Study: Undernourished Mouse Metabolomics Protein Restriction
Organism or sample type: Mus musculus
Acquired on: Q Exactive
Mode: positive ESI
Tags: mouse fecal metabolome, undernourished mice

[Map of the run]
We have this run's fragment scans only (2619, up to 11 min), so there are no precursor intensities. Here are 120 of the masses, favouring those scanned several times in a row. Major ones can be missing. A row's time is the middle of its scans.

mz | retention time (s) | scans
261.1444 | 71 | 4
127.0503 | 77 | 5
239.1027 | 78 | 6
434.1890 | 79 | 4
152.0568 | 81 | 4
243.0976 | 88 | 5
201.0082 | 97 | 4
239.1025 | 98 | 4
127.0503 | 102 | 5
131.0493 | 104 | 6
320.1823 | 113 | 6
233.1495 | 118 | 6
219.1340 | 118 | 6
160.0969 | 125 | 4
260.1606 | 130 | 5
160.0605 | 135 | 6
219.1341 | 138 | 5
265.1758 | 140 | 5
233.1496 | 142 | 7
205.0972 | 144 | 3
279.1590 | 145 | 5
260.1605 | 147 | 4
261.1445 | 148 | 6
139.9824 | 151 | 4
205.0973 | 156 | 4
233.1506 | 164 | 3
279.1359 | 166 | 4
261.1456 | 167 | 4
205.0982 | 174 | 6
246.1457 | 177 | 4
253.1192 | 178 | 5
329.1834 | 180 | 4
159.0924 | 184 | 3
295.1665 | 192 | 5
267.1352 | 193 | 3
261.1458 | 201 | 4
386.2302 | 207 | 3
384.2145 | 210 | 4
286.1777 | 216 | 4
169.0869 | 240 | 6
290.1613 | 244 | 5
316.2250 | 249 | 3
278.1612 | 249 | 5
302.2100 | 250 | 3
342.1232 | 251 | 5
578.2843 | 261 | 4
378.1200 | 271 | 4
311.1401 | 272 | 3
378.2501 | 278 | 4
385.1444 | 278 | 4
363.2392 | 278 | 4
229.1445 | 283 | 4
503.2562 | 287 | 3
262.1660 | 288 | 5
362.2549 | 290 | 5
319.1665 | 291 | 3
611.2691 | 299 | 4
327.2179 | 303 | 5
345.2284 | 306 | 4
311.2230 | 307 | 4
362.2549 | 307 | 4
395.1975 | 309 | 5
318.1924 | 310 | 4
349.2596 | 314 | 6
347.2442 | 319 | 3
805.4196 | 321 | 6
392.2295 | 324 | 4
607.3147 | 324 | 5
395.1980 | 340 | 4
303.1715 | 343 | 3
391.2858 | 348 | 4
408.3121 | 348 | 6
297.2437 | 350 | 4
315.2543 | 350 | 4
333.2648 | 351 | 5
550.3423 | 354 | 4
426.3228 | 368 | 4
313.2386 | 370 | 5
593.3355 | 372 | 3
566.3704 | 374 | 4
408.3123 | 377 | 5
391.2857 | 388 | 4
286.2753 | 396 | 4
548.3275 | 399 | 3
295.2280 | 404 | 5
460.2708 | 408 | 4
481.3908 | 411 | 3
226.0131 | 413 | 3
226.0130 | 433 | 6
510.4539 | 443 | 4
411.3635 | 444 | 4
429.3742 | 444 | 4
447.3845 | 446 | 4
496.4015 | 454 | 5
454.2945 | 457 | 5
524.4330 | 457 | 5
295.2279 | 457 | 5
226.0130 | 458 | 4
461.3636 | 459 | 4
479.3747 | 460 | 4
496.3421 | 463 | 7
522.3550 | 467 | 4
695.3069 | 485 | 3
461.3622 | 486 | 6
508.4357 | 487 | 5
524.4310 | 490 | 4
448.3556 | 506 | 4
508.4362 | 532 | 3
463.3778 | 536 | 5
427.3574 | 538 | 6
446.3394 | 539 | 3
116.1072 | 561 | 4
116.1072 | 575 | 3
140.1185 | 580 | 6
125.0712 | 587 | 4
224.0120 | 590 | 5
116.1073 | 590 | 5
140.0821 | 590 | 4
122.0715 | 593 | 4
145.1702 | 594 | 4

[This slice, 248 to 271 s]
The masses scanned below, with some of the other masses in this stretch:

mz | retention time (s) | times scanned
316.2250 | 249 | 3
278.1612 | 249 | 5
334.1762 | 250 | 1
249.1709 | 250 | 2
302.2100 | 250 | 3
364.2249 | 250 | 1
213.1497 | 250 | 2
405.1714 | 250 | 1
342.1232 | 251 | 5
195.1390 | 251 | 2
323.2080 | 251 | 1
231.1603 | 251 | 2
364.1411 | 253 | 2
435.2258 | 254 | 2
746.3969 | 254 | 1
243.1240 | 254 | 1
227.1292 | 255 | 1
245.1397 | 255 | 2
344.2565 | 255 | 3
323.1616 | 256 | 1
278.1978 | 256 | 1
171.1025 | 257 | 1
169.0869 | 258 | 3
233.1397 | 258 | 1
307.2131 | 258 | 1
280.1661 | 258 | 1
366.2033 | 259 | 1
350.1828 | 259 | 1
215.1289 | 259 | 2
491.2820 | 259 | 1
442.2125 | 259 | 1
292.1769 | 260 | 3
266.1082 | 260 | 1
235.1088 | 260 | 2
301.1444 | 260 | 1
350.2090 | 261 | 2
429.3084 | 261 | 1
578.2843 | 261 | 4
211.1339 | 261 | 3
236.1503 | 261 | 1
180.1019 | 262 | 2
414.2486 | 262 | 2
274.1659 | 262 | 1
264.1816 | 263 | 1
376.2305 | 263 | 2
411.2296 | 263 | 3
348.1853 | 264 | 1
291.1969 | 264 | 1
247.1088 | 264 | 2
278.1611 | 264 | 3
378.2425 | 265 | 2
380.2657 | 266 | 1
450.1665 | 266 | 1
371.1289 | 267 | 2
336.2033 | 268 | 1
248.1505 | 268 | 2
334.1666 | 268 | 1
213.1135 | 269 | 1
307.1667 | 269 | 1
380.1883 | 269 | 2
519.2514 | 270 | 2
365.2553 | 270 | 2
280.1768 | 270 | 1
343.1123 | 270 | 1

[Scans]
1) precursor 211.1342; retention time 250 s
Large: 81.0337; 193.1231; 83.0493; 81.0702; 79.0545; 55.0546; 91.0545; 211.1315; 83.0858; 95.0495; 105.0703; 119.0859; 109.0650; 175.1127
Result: Ion formula C12H19O3+; adduct and structure open. Estimated probability 1.00.
Assigned peaks: 211.1315 C12H19O3+ precursor; 193.1231 C12H17O2+ loss of H2O; 175.1127 C12H15O+ loss of 2 H2O; 119.0859 C9H11+ loss of C3H8O3; 109.0650 C7H9O+; 105.0703 C8H9+; 95.0495 C6H7O+; 91.0545 C7H7+; 83.0858 C6H11+; 83.0493 C5H7O+; 81.0702 C6H9+; 81.0337 C5H5O+; 79.0545 C6H7+; 55.0546 C4H7+

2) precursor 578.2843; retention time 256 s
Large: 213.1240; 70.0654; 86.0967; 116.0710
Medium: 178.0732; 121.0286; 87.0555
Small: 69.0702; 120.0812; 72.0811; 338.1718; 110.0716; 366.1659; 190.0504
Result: Tentative composition C27H40N5O9+. Estimated probability 0.66.
Assigned peaks: 338.1718 C16H24N3O5+; 213.1240 C10H17N2O3+; 178.0732 C7H8N5O+; 121.0286 C7H5O2+; 120.0812 C8H10N+; 116.0710 C5H10NO2+; 87.0555 C3H7N2O+; 86.0967 C5H12N+; 72.0811 C4H10N+; 70.0654 C4H8N+; 69.0702 C5H9+

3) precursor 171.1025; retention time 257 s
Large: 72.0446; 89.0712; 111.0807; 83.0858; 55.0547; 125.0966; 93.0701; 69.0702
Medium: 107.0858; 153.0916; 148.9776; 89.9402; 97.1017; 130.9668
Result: C9H15O3+; most likely C9H14O3 as [M+H]+. No structure assigned. Estimated probability 0.79.
Assigned peaks: 153.0916 C9H13O2+ loss of H2O; 125.0966 C8H13O+ loss of CH2O2; 111.0807 C7H11O+ loss of C2H4O2; 107.0858 C8H11+ loss of CH2O2 + H2O; 97.1017 C7H13+ loss of C2H2O3; 93.0701 C7H9+ loss of C2H6O3; 83.0858 C6H11+ loss of C3H4O3; 69.0702 C5H9+; 55.0547 C4H7+

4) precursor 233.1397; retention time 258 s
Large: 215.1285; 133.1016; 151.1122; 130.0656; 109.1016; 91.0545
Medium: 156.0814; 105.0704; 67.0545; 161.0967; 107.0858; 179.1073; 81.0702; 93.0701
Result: C11H21O5+; most likely C11H20O5 as [M+H]+. No structure assigned. This scan alone may not settle the call. Estimated probability 0.93.
Ranked candidates for C11H20O5 [M+H]+: 3-hydroxyundecanedioic acid, O=C(O)CCCCCCCC(O)CC(=O)O: 0.41; none of these: 0.59
Assigned peaks: 215.1285 C11H19O4+ loss of H2O; 179.1073 C11H15O2+ loss of 3 H2O; 161.0967 C11H13O+; 151.1122 C10H15O+; 133.1016 C10H13+; 109.1016 C8H13+; 107.0858 C8H11+; 105.0704 C8H9+; 93.0701 C7H9+; 91.0545 C7H7+; 81.0702 C6H9+; 67.0545 C5H7+

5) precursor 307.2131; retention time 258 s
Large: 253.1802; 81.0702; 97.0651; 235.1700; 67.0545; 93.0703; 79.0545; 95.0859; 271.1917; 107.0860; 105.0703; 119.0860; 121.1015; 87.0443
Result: C15H31O6+; most likely C15H30O6 as [M+H]+. No structure assigned. Estimated probability 0.83.
Assigned peaks: 271.1917 C15H27O4+ loss of 2 H2O; 253.1802 C15H25O3+ loss of 3 H2O; 235.1700 C15H23O2+; 121.1015 C9H13+; 119.0860 C9H11+; 107.0860 C8H11+; 105.0703 C8H9+; 97.0651 C6H9O+; 95.0859 C7H11+; 93.0703 C7H9+; 87.0443 C4H7O2+; 81.0702 C6H9+; 79.0545 C6H7+; 67.0545 C5H7+

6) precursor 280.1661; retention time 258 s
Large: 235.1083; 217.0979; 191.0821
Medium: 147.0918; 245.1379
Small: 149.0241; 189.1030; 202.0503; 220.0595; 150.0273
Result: Tentative composition C14H22N3O3+. This scan alone may not settle the call. Estimated probability 0.80.
Assigned peaks: 235.1083 C12H15N2O3+ loss of C2H7N; 217.0979 C12H13N2O2+; 191.0821 C10H11N2O2+ loss of C4H11NO; 189.1030 C11H13N2O+ loss of C3H9NO2; 149.0241 C8H5O3+; 147.0918 C9H11N2+

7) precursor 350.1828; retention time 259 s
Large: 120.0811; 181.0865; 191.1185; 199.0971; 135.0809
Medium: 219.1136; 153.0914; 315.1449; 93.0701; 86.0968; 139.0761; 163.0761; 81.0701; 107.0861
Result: Mass differences fit H2O + NH3 to 315.1449. Small ions: 120.0811 C8H10N+, 107.0861 C8H11+, 93.0701 C7H9+, 86.0968 C5H12N+, 81.0701 C6H9+.

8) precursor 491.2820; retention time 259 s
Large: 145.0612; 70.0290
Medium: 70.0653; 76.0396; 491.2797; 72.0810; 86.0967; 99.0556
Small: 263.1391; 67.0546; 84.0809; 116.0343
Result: Small ions: 99.0556 C4H7N2O+, 86.0967 C5H12N+, 76.0396 C2H6NO2+, 72.0810 C4H10N+, 70.0653 C4H8N+, 70.0290 C3H4NO+.

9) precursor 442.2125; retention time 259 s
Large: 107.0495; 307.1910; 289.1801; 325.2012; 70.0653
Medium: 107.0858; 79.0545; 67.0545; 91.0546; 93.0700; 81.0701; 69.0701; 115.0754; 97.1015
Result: Tentative composition C21H32NO9+. This scan alone may not settle the call. Estimated probability 0.58.
Assigned peaks: 325.2012 C18H29O5+; 307.1910 C18H27O4+; 289.1801 C18H25O3+; 115.0754 C6H11O2+; 107.0858 C8H11+; 107.0495 C7H7O+; 97.1015 C7H13+; 93.0700 C7H9+; 91.0546 C7H7+; 81.0701 C6H9+; 79.0545 C6H7+; 69.0701 C5H9+; 67.0545 C5H7+

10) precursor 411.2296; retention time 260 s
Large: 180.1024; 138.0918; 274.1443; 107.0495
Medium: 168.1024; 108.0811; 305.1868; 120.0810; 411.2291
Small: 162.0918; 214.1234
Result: C24H31N2O4+; most likely C24H30N2O4 as [M+H]+. No structure assigned. Estimated probability 0.89.
Assigned peaks: 411.2291 C24H31N2O4+ precursor; 305.1868 C17H25N2O3+; 274.1443 C16H20NO3+; 180.1024 C10H14NO2+; 168.1024 C9H14NO2+; 138.0918 C8H12NO+; 120.0810 C8H10N+; 108.0811 C7H10N+; 107.0495 C7H7O+

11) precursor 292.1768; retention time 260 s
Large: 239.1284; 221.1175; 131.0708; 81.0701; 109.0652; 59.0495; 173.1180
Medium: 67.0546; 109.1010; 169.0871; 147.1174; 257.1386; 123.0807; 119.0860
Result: C13H26NO6+; most likely C13H22O6 as [M+NH4]+. No structure assigned. This scan alone may not settle the call. Estimated probability 0.83.
Assigned peaks: 257.1386 C13H21O5+ loss of H2O + NH3; 239.1284 C13H19O4+ loss of 2 H2O + NH3; 221.1175 C13H17O3+; 173.1180 C9H17O3+; 147.1174 C11H15+; 131.0708 C6H11O3+; 123.0807 C8H11O+; 119.0860 C9H11+; 109.1010 C8H13+; 109.0652 C7H9O+; 81.0701 C6H9+; 67.0546 C5H7+; 59.0495 C3H7O+

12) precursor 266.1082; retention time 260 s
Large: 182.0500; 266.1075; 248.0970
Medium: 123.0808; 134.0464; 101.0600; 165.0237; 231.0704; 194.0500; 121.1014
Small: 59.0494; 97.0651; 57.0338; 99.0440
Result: Likely CSc1nc(NCC=C(C)CO)c2[nH]cnc2n1 (C11H15N5OS, [M+H]+). Estimated probability 0.73.
Ranked candidates for C11H15N5OS [M+H]+: CSc1nc(NCC=C(C)CO)c2[nH]cnc2n1: 0.73; CSc1nc(NC(O)C=C(C)C)c2[nH]cnc2n1: 0.03; none of these: 0.24
Assigned peaks: 266.1075 C11H16N5OS+ precursor; 248.0970 C11H14N5S+ loss of H2O; 231.0704 C11H11N4S+ loss of H2O + NH3; 194.0500 C7H8N5S+ (*CNc1nc(SC)nc2nc[nH]c12); 182.0500 C6H8N5S+ (*Nc1nc(SC)nc2nc[nH]c12); 165.0237 C6H5N4S+ (*c1nc(SC)nc2nc[nH]c12); 134.0464 C5H4N5+; 123.0808 C8H11O+; 59.0494 C3H7O+

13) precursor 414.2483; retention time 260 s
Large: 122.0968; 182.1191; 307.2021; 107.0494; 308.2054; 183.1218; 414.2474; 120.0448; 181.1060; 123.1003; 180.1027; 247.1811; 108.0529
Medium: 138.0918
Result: Small ions: 122.0968 C8H12N+.

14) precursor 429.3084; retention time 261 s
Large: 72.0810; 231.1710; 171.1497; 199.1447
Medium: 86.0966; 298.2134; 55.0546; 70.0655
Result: C21H41N4O5+; most likely C21H40N4O5 as [M+H]+. No structure assigned. This scan alone may not settle the call. Estimated probability 0.90.
Assigned peaks: 298.2134 C15H28N3O3+; 231.1710 C11H23N2O3+; 199.1447 C10H19N2O2+; 171.1497 C9H19N2O+; 86.0966 C5H12N+; 72.0810 C4H10N+; 70.0655 C4H8N+; 55.0546 C4H7+

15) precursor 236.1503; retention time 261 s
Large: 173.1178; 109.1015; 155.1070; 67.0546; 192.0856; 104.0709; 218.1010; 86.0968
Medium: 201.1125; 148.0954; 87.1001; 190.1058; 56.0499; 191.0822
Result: Ion formula C10H22NO5+; adduct and structure open. This scan alone may not settle the call. Estimated probability 0.95.
Assigned peaks: 201.1125 C10H17O4+ loss of H2O + NH3; 192.0856 C7H14NO5+ loss of C3H8; 173.1178 C9H17O3+ loss of CH5NO2; 155.1070 C9H15O2+; 109.1015 C8H13+; 67.0546 C5H7+

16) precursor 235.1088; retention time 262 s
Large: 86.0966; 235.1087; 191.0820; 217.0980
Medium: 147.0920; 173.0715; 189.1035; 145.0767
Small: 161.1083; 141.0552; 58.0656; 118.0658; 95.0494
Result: Ion formula C12H15N2O3+; adduct and structure open. This scan alone may not settle the call.

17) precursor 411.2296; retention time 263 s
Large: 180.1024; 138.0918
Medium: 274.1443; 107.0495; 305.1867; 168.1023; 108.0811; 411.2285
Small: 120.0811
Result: C24H31N2O4+; most likely C24H30N2O4 as [M+H]+. No structure assigned. Estimated probability 0.89.
Assigned peaks: 411.2285 C24H31N2O4+ precursor; 305.1867 C17H25N2O3+; 274.1443 C16H20NO3+; 180.1024 C10H14NO2+; 168.1023 C9H14NO2+; 138.0918 C8H12NO+; 120.0811 C8H10N+; 108.0811 C7H10N+; 107.0495 C7H7O+

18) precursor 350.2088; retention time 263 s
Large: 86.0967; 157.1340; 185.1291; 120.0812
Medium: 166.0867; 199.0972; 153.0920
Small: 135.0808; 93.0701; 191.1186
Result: Likely Ile-Ala-Phe, CCC(C)C(N)C(=O)NC(C)C(=O)NC(Cc1ccccc1)C(=O)O or a close isomer (C18H27N3O4, [M+H]+). Estimated probability 0.71.
Assigned peaks: 199.0972 C10H15O4+; 185.1291 C9H17N2O2+; 166.0867 C9H12NO2+; 157.1340 C8H17N2O+; 153.0920 C9H13O2+; 120.0812 C8H10N+; 86.0967 C5H12N+

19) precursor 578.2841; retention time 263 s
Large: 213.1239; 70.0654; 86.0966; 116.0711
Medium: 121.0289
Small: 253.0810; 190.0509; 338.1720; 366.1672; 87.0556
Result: Tentative composition C27H40N5O9+. Estimated probability 0.66.
Assigned peaks: 213.1239 C10H17N2O3+; 190.0509 C10H8NO3+; 121.0289 C7H5O2+; 116.0711 C5H10NO2+; 86.0966 C5H12N+; 70.0654 C4H8N+

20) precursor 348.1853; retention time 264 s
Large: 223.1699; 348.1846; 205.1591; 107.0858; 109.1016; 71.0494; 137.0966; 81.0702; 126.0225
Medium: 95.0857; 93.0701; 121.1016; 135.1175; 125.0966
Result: C16H30NO5S+; most likely C16H29NO5S as [M+H]+. No structure assigned. Estimated probability 0.75.
Assigned peaks: 348.1846 C16H30NO5S+ precursor; 223.1699 C14H23O2+; 205.1591 C14H21O+; 137.0966 C9H13O+; 135.1175 C10H15+; 126.0225 C2H8NO3S+; 125.0966 C8H13O+; 121.1016 C9H13+; 109.1016 C8H13+; 107.0858 C8H11+; 95.0857 C7H11+; 93.0701 C7H9+; 81.0702 C6H9+; 71.0494 C4H7O+

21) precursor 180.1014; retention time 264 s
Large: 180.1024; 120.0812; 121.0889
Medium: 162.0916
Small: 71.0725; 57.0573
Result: C10H14NO2+; most likely C10H13NO2 as [M+H]+. No structure assigned. Estimated probability 0.84.
Assigned peaks: 180.1024 C10H14NO2+ precursor; 162.0916 C10H12NO+ loss of H2O; 120.0812 C8H10N+ loss of C2H4O2

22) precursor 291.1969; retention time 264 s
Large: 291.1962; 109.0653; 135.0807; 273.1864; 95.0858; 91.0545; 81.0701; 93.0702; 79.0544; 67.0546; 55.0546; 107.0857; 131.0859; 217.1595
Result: Mass differences fit H2O to 273.1864. Small ions: 131.0859 C10H11+, 95.0858 C7H11+, 93.0702 C7H9+, 91.0545 C7H7+, 81.0701 C6H9+, 79.0544 C6H7+, 67.0546 C5H7+, 55.0546 C4H7+.

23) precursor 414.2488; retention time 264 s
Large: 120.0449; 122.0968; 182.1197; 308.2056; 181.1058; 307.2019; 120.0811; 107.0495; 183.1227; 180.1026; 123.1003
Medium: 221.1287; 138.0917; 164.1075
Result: Small ions: 122.0968 C8H12N+, 120.0811 C8H10N+.

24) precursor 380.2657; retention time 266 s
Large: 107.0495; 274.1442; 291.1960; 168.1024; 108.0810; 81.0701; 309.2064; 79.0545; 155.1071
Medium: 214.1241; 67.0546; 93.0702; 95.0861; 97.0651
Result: Tentative composition C18H38NO7+. This ion alone may not settle the call. Estimated probability 0.60.
Assigned peaks: 309.2064 C18H29O4+; 291.1960 C18H27O3+; 168.1024 C9H14NO2+; 155.1071 C9H15O2+; 108.0810 C7H10N+; 107.0495 C7H7O+; 97.0651 C6H9O+; 95.0861 C7H11+; 93.0702 C7H9+; 81.0701 C6H9+; 79.0545 C6H7+; 67.0546 C5H7+

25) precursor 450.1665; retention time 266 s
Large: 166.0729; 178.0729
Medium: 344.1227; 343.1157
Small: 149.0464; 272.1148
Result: Formula candidates: C24H24N3O6+ 0.25.

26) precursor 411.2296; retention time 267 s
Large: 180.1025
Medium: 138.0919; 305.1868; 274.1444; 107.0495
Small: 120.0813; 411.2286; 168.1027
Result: C24H31N2O4+; most likely C24H30N2O4 as [M+H]+. No structure assigned. Estimated probability 0.89.
Assigned peaks: 411.2286 C24H31N2O4+ precursor; 305.1868 C17H25N2O3+; 274.1444 C16H20NO3+; 180.1025 C10H14NO2+; 138.0919 C8H12NO+; 120.0813 C8H10N+; 107.0495 C7H7O+

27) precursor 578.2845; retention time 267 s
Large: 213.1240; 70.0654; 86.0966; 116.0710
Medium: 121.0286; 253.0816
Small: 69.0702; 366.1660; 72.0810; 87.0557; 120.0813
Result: Tentative composition C27H40N5O9+. Estimated probability 0.66.
Assigned peaks: 253.0816 C11H13N2O5+; 213.1240 C10H17N2O3+; 121.0286 C7H5O2+; 116.0710 C5H10NO2+; 86.0966 C5H12N+; 70.0654 C4H8N+

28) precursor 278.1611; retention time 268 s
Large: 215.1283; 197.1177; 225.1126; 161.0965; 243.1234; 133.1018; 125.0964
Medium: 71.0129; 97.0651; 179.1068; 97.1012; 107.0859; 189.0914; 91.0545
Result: C12H24NO6+; most likely C12H20O6 as [M+NH4]+. No structure assigned. This scan alone may not settle the call. Estimated probability 0.88.
Ranked candidates for C12H20O6 [M+NH4]+: O=C(O)CCCCCCCC(=O)CC(O)C(=O)O (in silico): 0.11; 8-[(2S,4S)-2,4-dihydroxy-3-oxooxolan-2-yl]octanoic acid, O=C(O)CCCCCCCC1(O)OCC(O)C1=O: 0.07; none of these: 0.82
Assigned peaks: 243.1234 C12H19O5+ loss of H2O + NH3; 225.1126 C12H17O4+ loss of 2 H2O + NH3; 215.1283 C11H19O4+ loss of CH5NO2; 197.1177 C11H17O3+; 189.0914 C12H13O2+; 179.1068 C11H15O2+; 161.0965 C11H13O+; 133.1018 C10H13+; 125.0964 C8H13O+; 107.0859 C8H11+; 97.1012 C7H13+; 97.0651 C6H9O+; 91.0545 C7H7+; 71.0129 C3H3O2+

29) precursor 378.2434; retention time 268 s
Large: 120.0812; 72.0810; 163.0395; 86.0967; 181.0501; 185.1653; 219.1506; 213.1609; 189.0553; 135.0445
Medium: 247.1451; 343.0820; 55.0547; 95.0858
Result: Tentatively Val-Phe-Ile, CCC(C)C(NC(=O)C(Cc1ccccc1)NC(=O)C(N)C(C)C)C(=O)O or a related isomer (C20H31N3O4, [M+H]+). Estimated probability 0.52.
Assigned peaks: 247.1451 C14H19N2O2+; 219.1506 C13H19N2O+; 213.1609 C11H21N2O2+; 189.0553 C11H9O3+; 185.1653 C10H21N2O+; 181.0501 C9H9O4+; 163.0395 C9H7O3+; 135.0445 C8H7O2+; 120.0812 C8H10N+; 95.0858 C7H11+; 86.0967 C5H12N+; 72.0810 C4H10N+; 55.0547 C4H7+

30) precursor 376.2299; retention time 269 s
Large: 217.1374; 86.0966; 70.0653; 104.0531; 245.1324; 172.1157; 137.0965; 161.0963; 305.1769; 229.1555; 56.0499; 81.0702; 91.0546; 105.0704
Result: C17H34N3O4S+; most likely C17H33N3O4S as [M+H]+. No structure assigned. Estimated probability 0.82.
Assigned peaks: 305.1769 C15H29O4S+ loss of C2H5N3; 245.1324 C11H21N2O2S+; 229.1555 C11H21N2O3+; 217.1374 C10H21N2OS+; 172.1157 C9H18NS+; 161.0963 C11H13O+; 137.0965 C9H13O+; 105.0704 C8H9+; 104.0531 C4H10NS+; 91.0546 C7H7+; 86.0966 C5H12N+; 81.0702 C6H9+; 70.0653 C4H8N+; 56.0499 C3H6N+

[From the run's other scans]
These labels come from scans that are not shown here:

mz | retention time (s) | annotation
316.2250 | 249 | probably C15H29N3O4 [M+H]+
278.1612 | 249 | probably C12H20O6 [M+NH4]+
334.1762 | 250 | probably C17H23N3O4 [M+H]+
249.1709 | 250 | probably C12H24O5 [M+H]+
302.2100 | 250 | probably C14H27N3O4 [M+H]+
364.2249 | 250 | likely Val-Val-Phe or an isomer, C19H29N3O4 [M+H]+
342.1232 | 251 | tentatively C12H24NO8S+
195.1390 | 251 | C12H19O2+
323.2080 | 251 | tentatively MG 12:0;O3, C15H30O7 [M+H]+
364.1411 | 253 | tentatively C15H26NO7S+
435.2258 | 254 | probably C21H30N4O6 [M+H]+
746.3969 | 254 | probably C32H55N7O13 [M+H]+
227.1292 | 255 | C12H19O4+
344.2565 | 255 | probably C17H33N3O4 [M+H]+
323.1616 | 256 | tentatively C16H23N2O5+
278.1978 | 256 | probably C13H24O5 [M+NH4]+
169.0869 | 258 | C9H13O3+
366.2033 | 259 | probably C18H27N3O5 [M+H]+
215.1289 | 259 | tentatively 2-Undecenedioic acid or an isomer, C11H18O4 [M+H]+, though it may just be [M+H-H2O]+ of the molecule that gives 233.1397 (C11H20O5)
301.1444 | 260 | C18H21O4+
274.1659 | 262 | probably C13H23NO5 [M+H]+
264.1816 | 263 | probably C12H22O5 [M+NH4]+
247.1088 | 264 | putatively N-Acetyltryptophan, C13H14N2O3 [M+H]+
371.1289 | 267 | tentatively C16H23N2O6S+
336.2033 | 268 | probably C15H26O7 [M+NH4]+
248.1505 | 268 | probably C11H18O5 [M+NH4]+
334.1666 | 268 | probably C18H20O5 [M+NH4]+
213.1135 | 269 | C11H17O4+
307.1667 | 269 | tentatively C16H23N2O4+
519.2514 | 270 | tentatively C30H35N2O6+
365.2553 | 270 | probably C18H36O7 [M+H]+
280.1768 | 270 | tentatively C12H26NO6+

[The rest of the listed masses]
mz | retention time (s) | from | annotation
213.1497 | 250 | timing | probably [M+H-2H2O]+ of the molecule that gives 249.1709 (C12H24O5)
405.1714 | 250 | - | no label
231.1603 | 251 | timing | probably [M+H-H2O]+ of the molecule that gives 249.1709 (C12H24O5)
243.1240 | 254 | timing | probably [M+H-H2O]+ of the molecule that gives 278.1612 (C12H20O6)
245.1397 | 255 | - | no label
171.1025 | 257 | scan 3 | probably C9H14O3 [M+H]+
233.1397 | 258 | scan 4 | probably C11H20O5 [M+H]+
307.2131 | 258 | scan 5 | probably C15H30O6 [M+H]+
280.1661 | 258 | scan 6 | tentatively C14H22N3O3+
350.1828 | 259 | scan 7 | no label
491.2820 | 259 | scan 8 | no label
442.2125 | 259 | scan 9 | tentatively C21H32NO9+
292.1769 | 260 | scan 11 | probably C13H22O6 [M+NH4]+
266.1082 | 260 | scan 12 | likely CSc1nc(NCC=C(C)CO)c2[nH]cnc2n1, C11H15N5OS [M+H]+
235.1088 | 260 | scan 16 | probably C12H15N2O3+
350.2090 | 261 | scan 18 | likely Ile-Ala-Phe or an isomer, C18H27N3O4 [M+H]+
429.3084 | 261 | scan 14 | probably C21H40N4O5 [M+H]+
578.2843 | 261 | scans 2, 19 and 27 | tentatively C27H40N5O9+
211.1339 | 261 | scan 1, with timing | probably [M+H-2H2O]+ of the molecule that gives 264.1816 (C12H22O5)
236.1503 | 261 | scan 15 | probably C10H22NO5+
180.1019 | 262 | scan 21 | probably C10H13NO2 [M+H]+
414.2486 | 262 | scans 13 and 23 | no label
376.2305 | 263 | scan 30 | probably C17H33N3O4S [M+H]+
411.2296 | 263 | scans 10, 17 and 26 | probably C24H30N2O4 [M+H]+
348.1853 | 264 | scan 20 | probably C16H29NO5S [M+H]+
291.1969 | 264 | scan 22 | no label
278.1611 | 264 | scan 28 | probably C12H20O6 [M+NH4]+
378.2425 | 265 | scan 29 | tentatively Val-Phe-Ile or an isomer, C20H31N3O4 [M+H]+
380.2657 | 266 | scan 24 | tentatively C18H38NO7+
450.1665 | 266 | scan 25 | no label
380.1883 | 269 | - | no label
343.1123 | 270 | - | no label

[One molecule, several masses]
- At 249 s, 2 masses probably come from one molecule, C12H20O6: 278.1612 [M+NH4]+ and 243.1240 [M+H-H2O]+.
- At 250 s, 3 masses probably come from one molecule, C12H24O5: 249.1709 [M+H]+, 231.1603 [M+H-H2O]+ and 213.1497 [M+H-2H2O]+.
- At 263 s, 2 masses probably come from one molecule, C12H22O5: 264.1816 [M+NH4]+ and 211.1339 [M+H-2H2O]+.